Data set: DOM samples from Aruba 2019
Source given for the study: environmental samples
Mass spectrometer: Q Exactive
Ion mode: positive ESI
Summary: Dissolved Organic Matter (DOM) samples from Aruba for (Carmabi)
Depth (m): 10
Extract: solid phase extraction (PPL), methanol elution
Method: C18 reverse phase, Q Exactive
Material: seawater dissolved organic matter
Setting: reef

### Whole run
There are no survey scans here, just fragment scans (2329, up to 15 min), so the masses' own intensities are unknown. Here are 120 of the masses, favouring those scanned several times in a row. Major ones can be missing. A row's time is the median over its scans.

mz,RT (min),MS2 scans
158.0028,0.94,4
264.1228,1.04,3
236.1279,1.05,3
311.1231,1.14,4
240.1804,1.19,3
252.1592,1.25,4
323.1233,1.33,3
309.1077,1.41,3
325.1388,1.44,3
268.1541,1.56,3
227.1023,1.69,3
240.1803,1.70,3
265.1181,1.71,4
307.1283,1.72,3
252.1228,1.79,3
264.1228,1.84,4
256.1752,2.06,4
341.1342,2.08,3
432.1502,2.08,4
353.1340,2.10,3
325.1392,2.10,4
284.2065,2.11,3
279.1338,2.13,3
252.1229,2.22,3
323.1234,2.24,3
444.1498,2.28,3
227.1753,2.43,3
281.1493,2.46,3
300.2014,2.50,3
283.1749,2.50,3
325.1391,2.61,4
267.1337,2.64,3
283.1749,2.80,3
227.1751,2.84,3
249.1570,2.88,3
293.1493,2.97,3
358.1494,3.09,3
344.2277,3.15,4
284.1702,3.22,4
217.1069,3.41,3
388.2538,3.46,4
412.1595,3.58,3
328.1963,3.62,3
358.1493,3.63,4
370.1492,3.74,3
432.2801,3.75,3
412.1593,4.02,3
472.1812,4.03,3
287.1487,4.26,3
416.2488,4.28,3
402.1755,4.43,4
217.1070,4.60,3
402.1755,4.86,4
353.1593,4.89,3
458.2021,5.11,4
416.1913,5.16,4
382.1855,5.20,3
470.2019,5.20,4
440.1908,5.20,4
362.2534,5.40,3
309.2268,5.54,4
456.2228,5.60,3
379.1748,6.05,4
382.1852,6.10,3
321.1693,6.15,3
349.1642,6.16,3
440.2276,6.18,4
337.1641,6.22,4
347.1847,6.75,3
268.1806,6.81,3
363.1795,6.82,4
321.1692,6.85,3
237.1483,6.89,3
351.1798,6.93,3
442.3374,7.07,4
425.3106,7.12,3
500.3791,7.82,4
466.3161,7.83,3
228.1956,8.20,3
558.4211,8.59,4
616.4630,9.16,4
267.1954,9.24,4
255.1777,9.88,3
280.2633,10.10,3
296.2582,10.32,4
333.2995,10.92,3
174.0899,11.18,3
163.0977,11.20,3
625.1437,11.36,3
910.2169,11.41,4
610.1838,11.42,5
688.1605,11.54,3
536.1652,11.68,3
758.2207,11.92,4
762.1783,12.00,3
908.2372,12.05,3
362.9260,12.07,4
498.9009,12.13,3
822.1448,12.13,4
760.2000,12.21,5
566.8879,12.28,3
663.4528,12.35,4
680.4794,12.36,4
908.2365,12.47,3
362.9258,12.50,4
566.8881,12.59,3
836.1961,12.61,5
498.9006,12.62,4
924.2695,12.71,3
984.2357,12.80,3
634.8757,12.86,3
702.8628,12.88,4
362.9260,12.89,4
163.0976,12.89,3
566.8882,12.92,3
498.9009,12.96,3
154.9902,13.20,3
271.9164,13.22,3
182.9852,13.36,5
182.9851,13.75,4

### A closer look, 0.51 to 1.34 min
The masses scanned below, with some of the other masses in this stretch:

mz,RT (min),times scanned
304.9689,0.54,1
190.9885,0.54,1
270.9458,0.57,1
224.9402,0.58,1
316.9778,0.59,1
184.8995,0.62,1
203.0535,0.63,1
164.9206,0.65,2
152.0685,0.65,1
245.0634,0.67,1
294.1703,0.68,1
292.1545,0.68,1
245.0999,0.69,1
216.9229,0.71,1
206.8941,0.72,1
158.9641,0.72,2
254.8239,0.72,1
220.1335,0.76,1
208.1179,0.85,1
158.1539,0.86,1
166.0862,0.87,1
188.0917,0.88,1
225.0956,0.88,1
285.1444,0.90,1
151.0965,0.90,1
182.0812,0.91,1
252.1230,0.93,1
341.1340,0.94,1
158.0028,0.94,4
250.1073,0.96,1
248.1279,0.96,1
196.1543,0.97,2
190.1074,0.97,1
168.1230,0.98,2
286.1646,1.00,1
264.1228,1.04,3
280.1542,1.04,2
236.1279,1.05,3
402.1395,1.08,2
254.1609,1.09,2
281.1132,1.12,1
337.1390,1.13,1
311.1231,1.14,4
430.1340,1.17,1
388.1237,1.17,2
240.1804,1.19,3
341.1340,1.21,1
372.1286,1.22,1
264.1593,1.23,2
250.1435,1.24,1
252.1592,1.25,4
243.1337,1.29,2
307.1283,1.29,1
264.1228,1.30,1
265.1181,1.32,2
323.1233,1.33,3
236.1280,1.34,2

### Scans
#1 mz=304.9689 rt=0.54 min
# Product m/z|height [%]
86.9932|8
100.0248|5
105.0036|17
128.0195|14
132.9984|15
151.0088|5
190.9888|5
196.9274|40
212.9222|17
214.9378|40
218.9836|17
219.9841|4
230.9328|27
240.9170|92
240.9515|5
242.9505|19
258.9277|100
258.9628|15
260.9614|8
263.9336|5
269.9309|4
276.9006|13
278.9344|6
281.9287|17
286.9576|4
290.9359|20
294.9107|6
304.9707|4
Reads as inorganic or metal-containing ion.

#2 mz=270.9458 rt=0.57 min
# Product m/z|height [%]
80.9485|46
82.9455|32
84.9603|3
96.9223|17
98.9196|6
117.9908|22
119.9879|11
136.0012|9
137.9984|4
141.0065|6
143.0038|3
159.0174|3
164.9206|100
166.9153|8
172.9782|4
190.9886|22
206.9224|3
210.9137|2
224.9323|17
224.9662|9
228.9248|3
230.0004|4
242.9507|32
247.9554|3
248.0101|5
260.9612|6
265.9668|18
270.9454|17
Reads as inorganic or metal-containing ion.

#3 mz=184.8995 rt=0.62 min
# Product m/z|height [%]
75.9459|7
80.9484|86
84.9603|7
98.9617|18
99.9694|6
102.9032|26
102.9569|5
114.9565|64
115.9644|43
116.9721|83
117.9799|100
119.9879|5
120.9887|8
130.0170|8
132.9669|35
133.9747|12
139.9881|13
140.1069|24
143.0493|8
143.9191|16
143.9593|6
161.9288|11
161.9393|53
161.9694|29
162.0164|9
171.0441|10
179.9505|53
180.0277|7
Reads as inorganic or metal-containing ion.

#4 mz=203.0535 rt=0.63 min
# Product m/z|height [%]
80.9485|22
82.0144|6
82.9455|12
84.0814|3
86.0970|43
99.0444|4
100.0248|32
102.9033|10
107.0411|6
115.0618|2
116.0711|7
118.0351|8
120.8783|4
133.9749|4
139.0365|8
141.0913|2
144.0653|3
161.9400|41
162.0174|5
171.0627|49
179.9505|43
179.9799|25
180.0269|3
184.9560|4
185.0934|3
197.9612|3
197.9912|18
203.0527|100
Fragments with one fitting formula: 99.0444 C5H7O2+.

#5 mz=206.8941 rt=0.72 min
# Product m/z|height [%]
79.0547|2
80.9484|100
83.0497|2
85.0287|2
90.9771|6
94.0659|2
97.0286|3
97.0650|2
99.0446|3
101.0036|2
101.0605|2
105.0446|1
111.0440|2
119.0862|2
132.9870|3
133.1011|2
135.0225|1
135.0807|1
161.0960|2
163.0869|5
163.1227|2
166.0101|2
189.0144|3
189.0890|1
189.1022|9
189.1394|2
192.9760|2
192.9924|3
Reads as salt cluster ion (CHO2Cl2Na4+).

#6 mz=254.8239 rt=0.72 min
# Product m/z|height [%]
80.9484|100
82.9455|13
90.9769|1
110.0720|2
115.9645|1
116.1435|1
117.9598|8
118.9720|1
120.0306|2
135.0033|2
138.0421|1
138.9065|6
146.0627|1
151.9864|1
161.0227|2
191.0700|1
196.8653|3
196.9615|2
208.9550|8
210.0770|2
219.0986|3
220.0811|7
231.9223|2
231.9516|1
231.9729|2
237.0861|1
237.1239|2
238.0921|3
Reads as inorganic or metal-containing ion.

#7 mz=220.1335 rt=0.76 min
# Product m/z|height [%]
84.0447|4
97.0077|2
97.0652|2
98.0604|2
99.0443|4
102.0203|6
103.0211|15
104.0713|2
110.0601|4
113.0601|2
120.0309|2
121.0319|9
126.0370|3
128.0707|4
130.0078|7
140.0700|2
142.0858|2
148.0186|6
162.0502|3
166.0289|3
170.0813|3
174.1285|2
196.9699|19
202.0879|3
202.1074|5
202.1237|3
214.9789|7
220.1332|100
Ion formula probably C13H18NO2+. This scan alone may not settle the call.

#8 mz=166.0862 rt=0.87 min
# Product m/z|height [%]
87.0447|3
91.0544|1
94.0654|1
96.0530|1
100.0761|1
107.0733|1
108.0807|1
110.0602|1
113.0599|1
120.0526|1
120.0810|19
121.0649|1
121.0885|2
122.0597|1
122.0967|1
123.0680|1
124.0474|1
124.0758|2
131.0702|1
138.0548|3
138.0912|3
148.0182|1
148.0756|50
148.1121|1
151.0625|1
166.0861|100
C9H12NO2+; most likely C9H11NO2 as [M+H]+. No structure assigned.
Peak assignments:
m/z 166.0861 C9H12NO2+ precursor
m/z 148.0756 C9H10NO+ (H2O lost)
m/z 138.0912 C8H12NO+ (CO lost)
m/z 138.0548 C7H8NO2+ (C2H4 lost)
m/z 120.0810 C8H10N+ (CH2O2 lost)
m/z 87.0447 C4H7O2+ (C5H5N lost)

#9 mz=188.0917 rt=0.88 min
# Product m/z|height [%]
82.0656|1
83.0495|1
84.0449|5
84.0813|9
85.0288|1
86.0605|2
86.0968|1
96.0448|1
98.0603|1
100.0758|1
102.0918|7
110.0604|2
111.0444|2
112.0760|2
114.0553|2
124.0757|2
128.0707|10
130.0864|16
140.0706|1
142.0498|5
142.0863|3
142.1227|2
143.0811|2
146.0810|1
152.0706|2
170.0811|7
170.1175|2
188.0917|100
C8H14NO4+; most likely C8H13NO4 as [M+H]+. No structure assigned.
Peak assignments:
m/z 188.0917 C8H14NO4+ precursor
m/z 170.0811 C8H12NO3+ (H2O lost)
m/z 152.0706 C8H10NO2+ (2 H2O lost)
m/z 146.0810 C6H12NO3+ (C2H2O lost)
m/z 142.0863 C7H12NO2+ (CH2O2 lost)
m/z 142.0498 C6H8NO3+ (C2H6O lost)
m/z 140.0706 C7H10NO2+ (CH4O2 lost)
m/z 130.0864 C6H12NO2+ (C2H2O2 lost)
m/z 128.0707 C6H10NO2+ (C2H4O2 lost)
m/z 124.0757 C7H10NO+ (CH2O2 + H2O lost)
m/z 114.0553 C5H8NO2+ (C3H6O2 lost)
m/z 112.0760 C6H10NO+ (C2H4O3 lost)
m/z 111.0444 C6H7O2+ (C2H7NO2 lost)
m/z 110.0604 C6H8NO+ (C2H6O3 lost)
m/z 102.0918 C5H12NO+ (C3H2O3 lost)
m/z 100.0758 C5H10NO+ (C3H4O3 lost)
m/z 98.0603 C5H8NO+ (C3H6O3 lost)
m/z 96.0448 C5H6NO+ (C3H8O3 lost)
m/z 86.0968 C5H12N+
m/z 86.0605 C4H8NO+
m/z 85.0288 C4H5O2+
m/z 84.0813 C5H10N+
m/z 84.0449 C4H6NO+
m/z 83.0495 C5H7O+
m/z 82.0656 C5H8N+

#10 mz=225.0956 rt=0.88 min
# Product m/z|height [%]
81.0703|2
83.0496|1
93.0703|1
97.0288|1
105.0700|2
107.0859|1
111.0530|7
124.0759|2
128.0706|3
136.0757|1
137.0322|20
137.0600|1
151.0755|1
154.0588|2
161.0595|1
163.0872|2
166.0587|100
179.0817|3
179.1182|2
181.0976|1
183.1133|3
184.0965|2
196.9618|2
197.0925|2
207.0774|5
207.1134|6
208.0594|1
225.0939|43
C7H14N4NaO3+; most likely C7H14N4O3 as [M+Na]+. No structure assigned.
Peak assignments:
m/z 225.0939 C7H14N4NaO3+ precursor
m/z 166.0587 C5H9N3NaO2+ (C2H5NO lost)
m/z 137.0322 C4H6N2NaO2+ (C3H8N2O lost)
m/z 111.0530 C3H8N2NaO+

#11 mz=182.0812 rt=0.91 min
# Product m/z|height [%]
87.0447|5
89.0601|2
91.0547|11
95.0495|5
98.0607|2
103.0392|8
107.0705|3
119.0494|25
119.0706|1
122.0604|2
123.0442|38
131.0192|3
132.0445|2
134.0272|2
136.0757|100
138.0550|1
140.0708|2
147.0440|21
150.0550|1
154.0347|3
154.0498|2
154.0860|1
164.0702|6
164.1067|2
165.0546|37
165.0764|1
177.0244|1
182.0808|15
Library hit: Tyrosine; C9H11NO3; [M+H]+; NC(Cc1ccc(O)cc1)C(=O)O.
Peak assignments:
m/z 182.0808 C9H12NO3+ precursor
m/z 165.0546 C9H9O3+ (NH3 lost)
m/z 147.0440 C9H7O2+ (H2O + NH3 lost)
m/z 136.0757 C8H10NO+ (CH2O2 lost)
m/z 123.0442 C7H7O2+ (C2H5NO lost)
m/z 119.0494 C8H7O+ (CH5NO2 lost)
m/z 95.0495 C6H7O+ (C3H5NO2 lost)
m/z 91.0547 C7H7+ (C2H5NO3 lost)

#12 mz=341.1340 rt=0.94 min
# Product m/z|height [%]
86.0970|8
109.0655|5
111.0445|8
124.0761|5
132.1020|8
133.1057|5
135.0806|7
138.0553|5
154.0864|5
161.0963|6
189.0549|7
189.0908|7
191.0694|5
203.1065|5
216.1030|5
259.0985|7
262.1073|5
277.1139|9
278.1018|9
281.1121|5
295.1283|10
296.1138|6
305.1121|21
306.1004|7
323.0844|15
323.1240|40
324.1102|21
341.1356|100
The ion is C15H21N2O7+.
Peak assignments:
m/z 341.1356 C15H21N2O7+ precursor
m/z 323.1240 C15H19N2O6+ (H2O lost)
m/z 296.1138 C14H18NO6+ (CH3NO lost)
m/z 295.1283 C14H19N2O5+ (CH2O2 lost)
m/z 278.1018 C14H16NO5+ (CH5NO2 lost)
m/z 262.1073 C14H16NO4+ (CH5NO3 lost)
m/z 216.1030 C13H14NO2+
m/z 203.1065 C13H15O2+
m/z 189.0908 C12H13O2+
m/z 189.0549 C11H9O3+
m/z 161.0963 C11H13O+
m/z 154.0864 C8H12NO2+
m/z 138.0553 C7H8NO2+
m/z 135.0806 C9H11O+
m/z 132.1020 C6H14NO2+
m/z 124.0761 C7H10NO+
m/z 111.0445 C6H7O2+
m/z 109.0655 C7H9O+
m/z 86.0970 C5H12N+

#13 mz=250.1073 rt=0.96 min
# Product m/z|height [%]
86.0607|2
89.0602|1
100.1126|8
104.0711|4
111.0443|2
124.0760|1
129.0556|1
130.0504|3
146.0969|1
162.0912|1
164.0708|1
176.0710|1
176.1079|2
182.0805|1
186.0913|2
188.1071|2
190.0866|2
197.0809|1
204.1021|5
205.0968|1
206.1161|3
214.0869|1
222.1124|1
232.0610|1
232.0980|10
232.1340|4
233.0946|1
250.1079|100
The ion is C13H16NO4+.
Peak assignments:
m/z 250.1079 C13H16NO4+ precursor
m/z 232.0980 C13H14NO3+ (H2O lost)
m/z 222.1124 C12H16NO3+ (CO lost)
m/z 214.0869 C13H12NO2+ (2 H2O lost)
m/z 204.1021 C12H14NO2+ (CH2O2 lost)
m/z 197.0809 C10H13O4+ (C3H3N lost)
m/z 190.0866 C11H12NO2+ (C2H4O2 lost)
m/z 188.1071 C12H14NO+ (CH2O3 lost)
m/z 186.0913 C12H12NO+ (CH2O2 + H2O lost)
m/z 182.0805 C9H12NO3+ (C4H4O lost)
m/z 176.1079 C11H14NO+ (C2H2O3 lost)
m/z 176.0710 C10H10NO2+ (C3H6O2 lost)
m/z 164.0708 C9H10NO2+ (C4H6O2 lost)
m/z 162.0912 C10H12NO+ (C3H4O3 lost)
m/z 146.0969 C10H12N+
m/z 130.0504 C5H8NO3+
m/z 129.0556 C6H9O3+
m/z 124.0760 C7H10NO+
m/z 111.0443 C6H7O2+
m/z 104.0711 C4H10NO2+
m/z 89.0602 C4H9O2+
m/z 86.0607 C4H8NO+

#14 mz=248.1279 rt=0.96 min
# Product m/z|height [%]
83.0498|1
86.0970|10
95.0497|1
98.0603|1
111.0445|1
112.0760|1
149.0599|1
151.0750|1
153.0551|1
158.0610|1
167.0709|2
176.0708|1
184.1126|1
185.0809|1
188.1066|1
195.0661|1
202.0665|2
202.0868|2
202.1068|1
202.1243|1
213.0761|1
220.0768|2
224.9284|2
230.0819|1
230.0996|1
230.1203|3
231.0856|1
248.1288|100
C14H18NO3+; most likely C14H17NO3 as [M+H]+. No structure assigned.
Peak assignments:
m/z 248.1288 C14H18NO3+ precursor
m/z 202.0868 C12H12NO2+ (C2H6O lost)
m/z 188.1066 C12H14NO+ (C2H4O2 lost)
m/z 184.1126 C13H14N+ (CH2O2 + H2O lost)
m/z 176.0708 C10H10NO2+ (C4H8O lost)
m/z 167.0709 C9H11O3+ (C5H7N lost)
m/z 158.0610 C10H8NO+ (C4H10O2 lost)
m/z 153.0551 C8H9O3+ (C6H9N lost)
m/z 151.0750 C9H11O2+ (C5H7NO lost)
m/z 149.0599 C9H9O2+ (C5H9NO lost)
m/z 112.0760 C6H10NO+
m/z 111.0445 C6H7O2+
m/z 98.0603 C5H8NO+
m/z 95.0497 C6H7O+
m/z 86.0970 C5H12N+
m/z 83.0498 C5H7O+

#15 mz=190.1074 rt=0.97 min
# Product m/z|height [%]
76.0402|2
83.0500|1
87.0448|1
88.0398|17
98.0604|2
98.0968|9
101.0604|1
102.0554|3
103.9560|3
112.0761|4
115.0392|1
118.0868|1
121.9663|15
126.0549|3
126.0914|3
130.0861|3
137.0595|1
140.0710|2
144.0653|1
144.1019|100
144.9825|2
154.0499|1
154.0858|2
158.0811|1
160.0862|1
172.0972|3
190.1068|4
The ion is C8H16NO4+.
Peak assignments:
m/z 190.1068 C8H16NO4+ precursor
m/z 144.1019 C7H14NO2+ (CH2O2 lost)
m/z 98.0968 C6H12N+ (C2H4O4 lost)
m/z 88.0398 C3H6NO2+

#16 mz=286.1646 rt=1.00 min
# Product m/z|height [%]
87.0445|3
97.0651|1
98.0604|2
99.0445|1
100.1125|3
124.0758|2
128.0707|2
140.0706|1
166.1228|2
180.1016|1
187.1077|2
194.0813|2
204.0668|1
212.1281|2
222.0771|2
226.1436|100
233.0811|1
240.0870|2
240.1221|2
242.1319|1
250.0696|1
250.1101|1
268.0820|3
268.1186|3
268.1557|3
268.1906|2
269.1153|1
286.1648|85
The ion is C14H24NO5+.
Peak assignments:
m/z 286.1648 C14H24NO5+ precursor
m/z 226.1436 C12H20NO3+ (C2H4O2 lost)

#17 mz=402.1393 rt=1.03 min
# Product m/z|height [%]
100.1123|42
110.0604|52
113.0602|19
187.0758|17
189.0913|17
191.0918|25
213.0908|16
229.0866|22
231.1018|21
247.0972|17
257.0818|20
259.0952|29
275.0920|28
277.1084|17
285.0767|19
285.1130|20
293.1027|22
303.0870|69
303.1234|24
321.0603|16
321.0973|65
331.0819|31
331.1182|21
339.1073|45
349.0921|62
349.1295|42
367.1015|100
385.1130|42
The ion is C17H24NO10+.
Peak assignments:
m/z 385.1130 C17H21O10+ (NH3 lost)
m/z 349.0921 C17H17O8+ (2 H2O + NH3 lost)
m/z 339.1073 C16H19O8+ (CH5NO2 lost)
m/z 331.0819 C17H15O7+
m/z 321.0973 C16H17O7+
m/z 321.0603 C15H13O8+
m/z 303.0870 C16H15O6+
m/z 293.1027 C15H17O6+
m/z 285.0767 C16H13O5+
m/z 277.1084 C15H17O5+
m/z 275.0920 C15H15O5+
m/z 257.0818 C15H13O4+
m/z 247.0972 C14H15O4+
m/z 231.1018 C14H15O3+
m/z 229.0866 C14H13O3+
m/z 213.0908 C14H13O2+
m/z 191.0918 C8H15O5+
m/z 189.0913 C12H13O2+
m/z 187.0758 C12H11O2+
m/z 113.0602 C6H9O2+

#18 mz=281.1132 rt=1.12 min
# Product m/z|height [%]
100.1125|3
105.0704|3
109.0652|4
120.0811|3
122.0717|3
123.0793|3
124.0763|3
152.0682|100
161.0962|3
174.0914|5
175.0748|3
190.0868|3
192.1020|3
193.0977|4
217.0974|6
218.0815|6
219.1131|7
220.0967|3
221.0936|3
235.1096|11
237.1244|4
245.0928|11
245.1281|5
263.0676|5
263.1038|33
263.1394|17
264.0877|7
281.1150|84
The ion is C13H17N2O5+.
Peak assignments:
m/z 281.1150 C13H17N2O5+ precursor
m/z 264.0877 C13H14NO5+ (NH3 lost)
m/z 263.1038 C13H15N2O4+ (H2O lost)
m/z 245.0928 C13H13N2O3+ (2 H2O lost)
m/z 237.1244 C12H17N2O3+ (CO2 lost)
m/z 219.1131 C12H15N2O2+ (CH2O3 lost)
m/z 218.0815 C12H12NO3+ (CH5NO2 lost)
m/z 217.0974 C12H13N2O2+ (CH2O2 + H2O lost)
m/z 193.0977 C10H13N2O2+ (C3H4O3 lost)
m/z 174.0914 C11H12NO+

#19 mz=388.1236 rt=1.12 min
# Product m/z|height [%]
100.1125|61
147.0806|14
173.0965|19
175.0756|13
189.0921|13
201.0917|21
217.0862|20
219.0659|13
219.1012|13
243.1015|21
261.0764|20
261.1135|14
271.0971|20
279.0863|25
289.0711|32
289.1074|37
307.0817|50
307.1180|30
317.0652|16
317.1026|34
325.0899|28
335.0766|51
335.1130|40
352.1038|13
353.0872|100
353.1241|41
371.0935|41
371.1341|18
The ion is C16H22NO10+.
Peak assignments:
m/z 353.0872 C16H17O9+ (H2O + NH3 lost)
m/z 352.1038 C16H18NO8+ (2 H2O lost)
m/z 335.0766 C16H15O8+ (2 H2O + NH3 lost)
m/z 317.0652 C16H13O7+
m/z 307.0817 C15H15O7+
m/z 289.0711 C15H13O6+
m/z 279.0863 C14H15O6+
m/z 261.1135 C15H17O4+
m/z 261.0764 C14H13O5+
m/z 243.1015 C15H15O3+
m/z 219.1012 C13H15O3+
m/z 219.0659 C12H11O4+
m/z 217.0862 C13H13O3+
m/z 201.0917 C13H13O2+
m/z 189.0921 C12H13O2+
m/z 175.0756 C11H11O2+
m/z 173.0965 C12H13O+
m/z 147.0806 C10H11O+

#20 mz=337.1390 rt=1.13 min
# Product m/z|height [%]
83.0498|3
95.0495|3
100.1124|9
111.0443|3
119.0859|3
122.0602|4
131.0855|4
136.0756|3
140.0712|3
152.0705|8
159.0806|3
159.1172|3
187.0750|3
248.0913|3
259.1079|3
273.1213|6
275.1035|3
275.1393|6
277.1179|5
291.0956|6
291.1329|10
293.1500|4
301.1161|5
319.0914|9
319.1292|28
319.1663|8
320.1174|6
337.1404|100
C16H21N2O6+; most likely C16H20N2O6 as [M+H]+. No structure assigned.
Peak assignments:
m/z 337.1404 C16H21N2O6+ precursor
m/z 319.1292 C16H19N2O5+ (H2O lost)
m/z 293.1500 C15H21N2O4+ (CO2 lost)
m/z 277.1179 C14H17N2O4+ (C2H4O2 lost)
m/z 275.1393 C15H19N2O3+ (CH2O3 lost)
m/z 275.1035 C14H15N2O4+ (C2H6O2 lost)
m/z 273.1213 C12H19NO6+•
m/z 259.1079 C14H15N2O3+ (C2H6O3 lost)
m/z 248.0913 C13H14NO4+ (C3H7NO2 lost)
m/z 187.0750 C12H11O2+
m/z 159.1172 C12H15+
m/z 159.0806 C11H11O+
m/z 152.0705 C8H10NO2+
m/z 140.0712 C7H10NO2+
m/z 136.0756 C8H10NO+
m/z 131.0855 C10H11+
m/z 122.0602 C7H8NO+
m/z 119.0859 C9H11+
m/z 111.0443 C6H7O2+
m/z 100.1124 C6H14N+
m/z 95.0495 C6H7O+
m/z 83.0498 C5H7O+

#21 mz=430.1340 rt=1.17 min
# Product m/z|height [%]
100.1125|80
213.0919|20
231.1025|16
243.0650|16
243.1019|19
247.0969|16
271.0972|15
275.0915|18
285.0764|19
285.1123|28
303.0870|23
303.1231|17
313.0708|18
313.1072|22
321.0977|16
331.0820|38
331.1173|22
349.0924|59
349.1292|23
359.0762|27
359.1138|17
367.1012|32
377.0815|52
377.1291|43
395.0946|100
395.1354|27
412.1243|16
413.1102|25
The ion is C18H24NO11+.
Peak assignments:
m/z 412.1243 C18H22NO10+ (H2O lost)
m/z 359.0762 C18H15O8+
m/z 349.0924 C17H17O8+
m/z 331.0820 C17H15O7+
m/z 321.0977 C16H17O7+
m/z 313.0708 C17H13O6+
m/z 303.1231 C17H19O5+
m/z 303.0870 C16H15O6+
m/z 285.1123 C17H17O4+
m/z 285.0764 C16H13O5+
m/z 275.0915 C15H15O5+
m/z 271.0972 C16H15O4+
m/z 247.0969 C14H15O4+
m/z 243.1019 C15H15O3+
m/z 231.1025 C14H15O3+
m/z 213.0919 C14H13O2+

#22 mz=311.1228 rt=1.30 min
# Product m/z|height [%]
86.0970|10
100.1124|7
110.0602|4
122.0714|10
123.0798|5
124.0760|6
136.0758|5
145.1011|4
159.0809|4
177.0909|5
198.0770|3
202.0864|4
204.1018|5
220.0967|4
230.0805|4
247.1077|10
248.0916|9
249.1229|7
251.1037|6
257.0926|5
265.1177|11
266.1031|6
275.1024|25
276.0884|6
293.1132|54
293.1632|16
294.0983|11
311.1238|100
The ion is C14H19N2O6+.
Peak assignments:
m/z 311.1238 C14H19N2O6+ precursor
m/z 294.0983 C14H16NO6+ (NH3 lost)
m/z 293.1132 C14H17N2O5+ (H2O lost)
m/z 275.1024 C14H15N2O4+ (2 H2O lost)
m/z 266.1031 C13H16NO5+ (CH3NO lost)
m/z 257.0926 C14H13N2O3+ (3 H2O lost)
m/z 251.1037 C12H15N2O4+ (C2H4O2 lost)
m/z 249.1229 C13H17N2O3+ (CH2O3 lost)
m/z 248.0916 C13H14NO4+ (CH5NO2 lost)
m/z 247.1077 C13H15N2O3+ (CH2O2 + H2O lost)
m/z 220.0967 C12H14NO3+ (C2H5NO3 lost)
m/z 204.1018 C12H14NO2+
m/z 202.0864 C12H12NO2+
m/z 198.0770 C9H12NO4+
m/z 177.0909 C11H13O2+
m/z 159.0809 C11H11O+
m/z 145.1011 C11H13+
m/z 136.0758 C8H10NO+
m/z 124.0760 C7H10NO+
m/z 123.0798 C8H11O+
m/z 110.0602 C6H8NO+
m/z 100.1124 C6H14N+
m/z 86.0970 C5H12N+

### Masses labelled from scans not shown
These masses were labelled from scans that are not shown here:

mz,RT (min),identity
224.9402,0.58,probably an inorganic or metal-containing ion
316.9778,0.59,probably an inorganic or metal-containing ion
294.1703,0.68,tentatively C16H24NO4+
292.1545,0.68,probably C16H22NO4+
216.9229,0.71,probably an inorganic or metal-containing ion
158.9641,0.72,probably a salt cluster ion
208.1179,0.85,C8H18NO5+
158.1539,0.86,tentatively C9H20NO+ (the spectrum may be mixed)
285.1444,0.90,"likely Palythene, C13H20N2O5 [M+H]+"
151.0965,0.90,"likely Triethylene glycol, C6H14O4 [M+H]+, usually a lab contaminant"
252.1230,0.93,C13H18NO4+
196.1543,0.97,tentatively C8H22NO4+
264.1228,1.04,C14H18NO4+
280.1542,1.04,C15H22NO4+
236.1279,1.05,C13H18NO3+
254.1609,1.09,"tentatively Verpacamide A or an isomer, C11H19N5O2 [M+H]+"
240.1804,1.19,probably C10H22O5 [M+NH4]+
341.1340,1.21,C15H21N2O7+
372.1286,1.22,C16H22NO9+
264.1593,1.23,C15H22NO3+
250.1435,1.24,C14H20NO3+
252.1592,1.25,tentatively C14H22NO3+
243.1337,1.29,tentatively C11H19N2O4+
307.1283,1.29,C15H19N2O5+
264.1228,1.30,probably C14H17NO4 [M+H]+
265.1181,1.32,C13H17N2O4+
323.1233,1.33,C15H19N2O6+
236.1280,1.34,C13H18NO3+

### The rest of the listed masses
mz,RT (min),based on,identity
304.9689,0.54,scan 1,probably an inorganic or metal-containing ion
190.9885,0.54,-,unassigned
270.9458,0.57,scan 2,probably an inorganic or metal-containing ion
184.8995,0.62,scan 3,probably an inorganic or metal-containing ion
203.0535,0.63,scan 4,unassigned
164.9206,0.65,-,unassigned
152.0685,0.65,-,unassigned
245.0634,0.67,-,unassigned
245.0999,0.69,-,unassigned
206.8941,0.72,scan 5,probably a salt cluster ion
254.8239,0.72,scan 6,probably an inorganic or metal-containing ion
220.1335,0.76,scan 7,tentatively C13H18NO2+
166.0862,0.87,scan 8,probably C9H11NO2 [M+H]+
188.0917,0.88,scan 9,probably C8H13NO4 [M+H]+
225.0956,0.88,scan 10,probably C7H14N4O3 [M+Na]+
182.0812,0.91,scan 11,"putatively Tyrosine, C9H11NO3 [M+H]+"
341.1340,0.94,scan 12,C15H21N2O7+
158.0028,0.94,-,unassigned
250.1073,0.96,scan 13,C13H16NO4+
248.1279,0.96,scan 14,probably C14H17NO3 [M+H]+
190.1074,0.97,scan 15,C8H16NO4+
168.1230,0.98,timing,"probably [M+NH4]+ of the molecule that gives 151.0965 (likely Triethylene glycol), usually a lab contaminant"
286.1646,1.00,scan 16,C14H24NO5+
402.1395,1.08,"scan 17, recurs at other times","C17H24NO10+ (perhaps background, or a peak's tail)"
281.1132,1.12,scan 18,C13H17N2O5+
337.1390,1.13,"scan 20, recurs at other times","probably C16H20N2O6 [M+H]+ (perhaps background, or a peak's tail)"
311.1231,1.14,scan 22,C14H19N2O6+
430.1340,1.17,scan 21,C18H24NO11+
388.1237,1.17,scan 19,C16H22NO10+

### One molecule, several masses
- At 0.90 min, 2 masses probably come from one molecule, likely Triethylene glycol (C6H14O4), usually a lab contaminant: 151.0965 [M+H]+ and 168.1230 [M+NH4]+.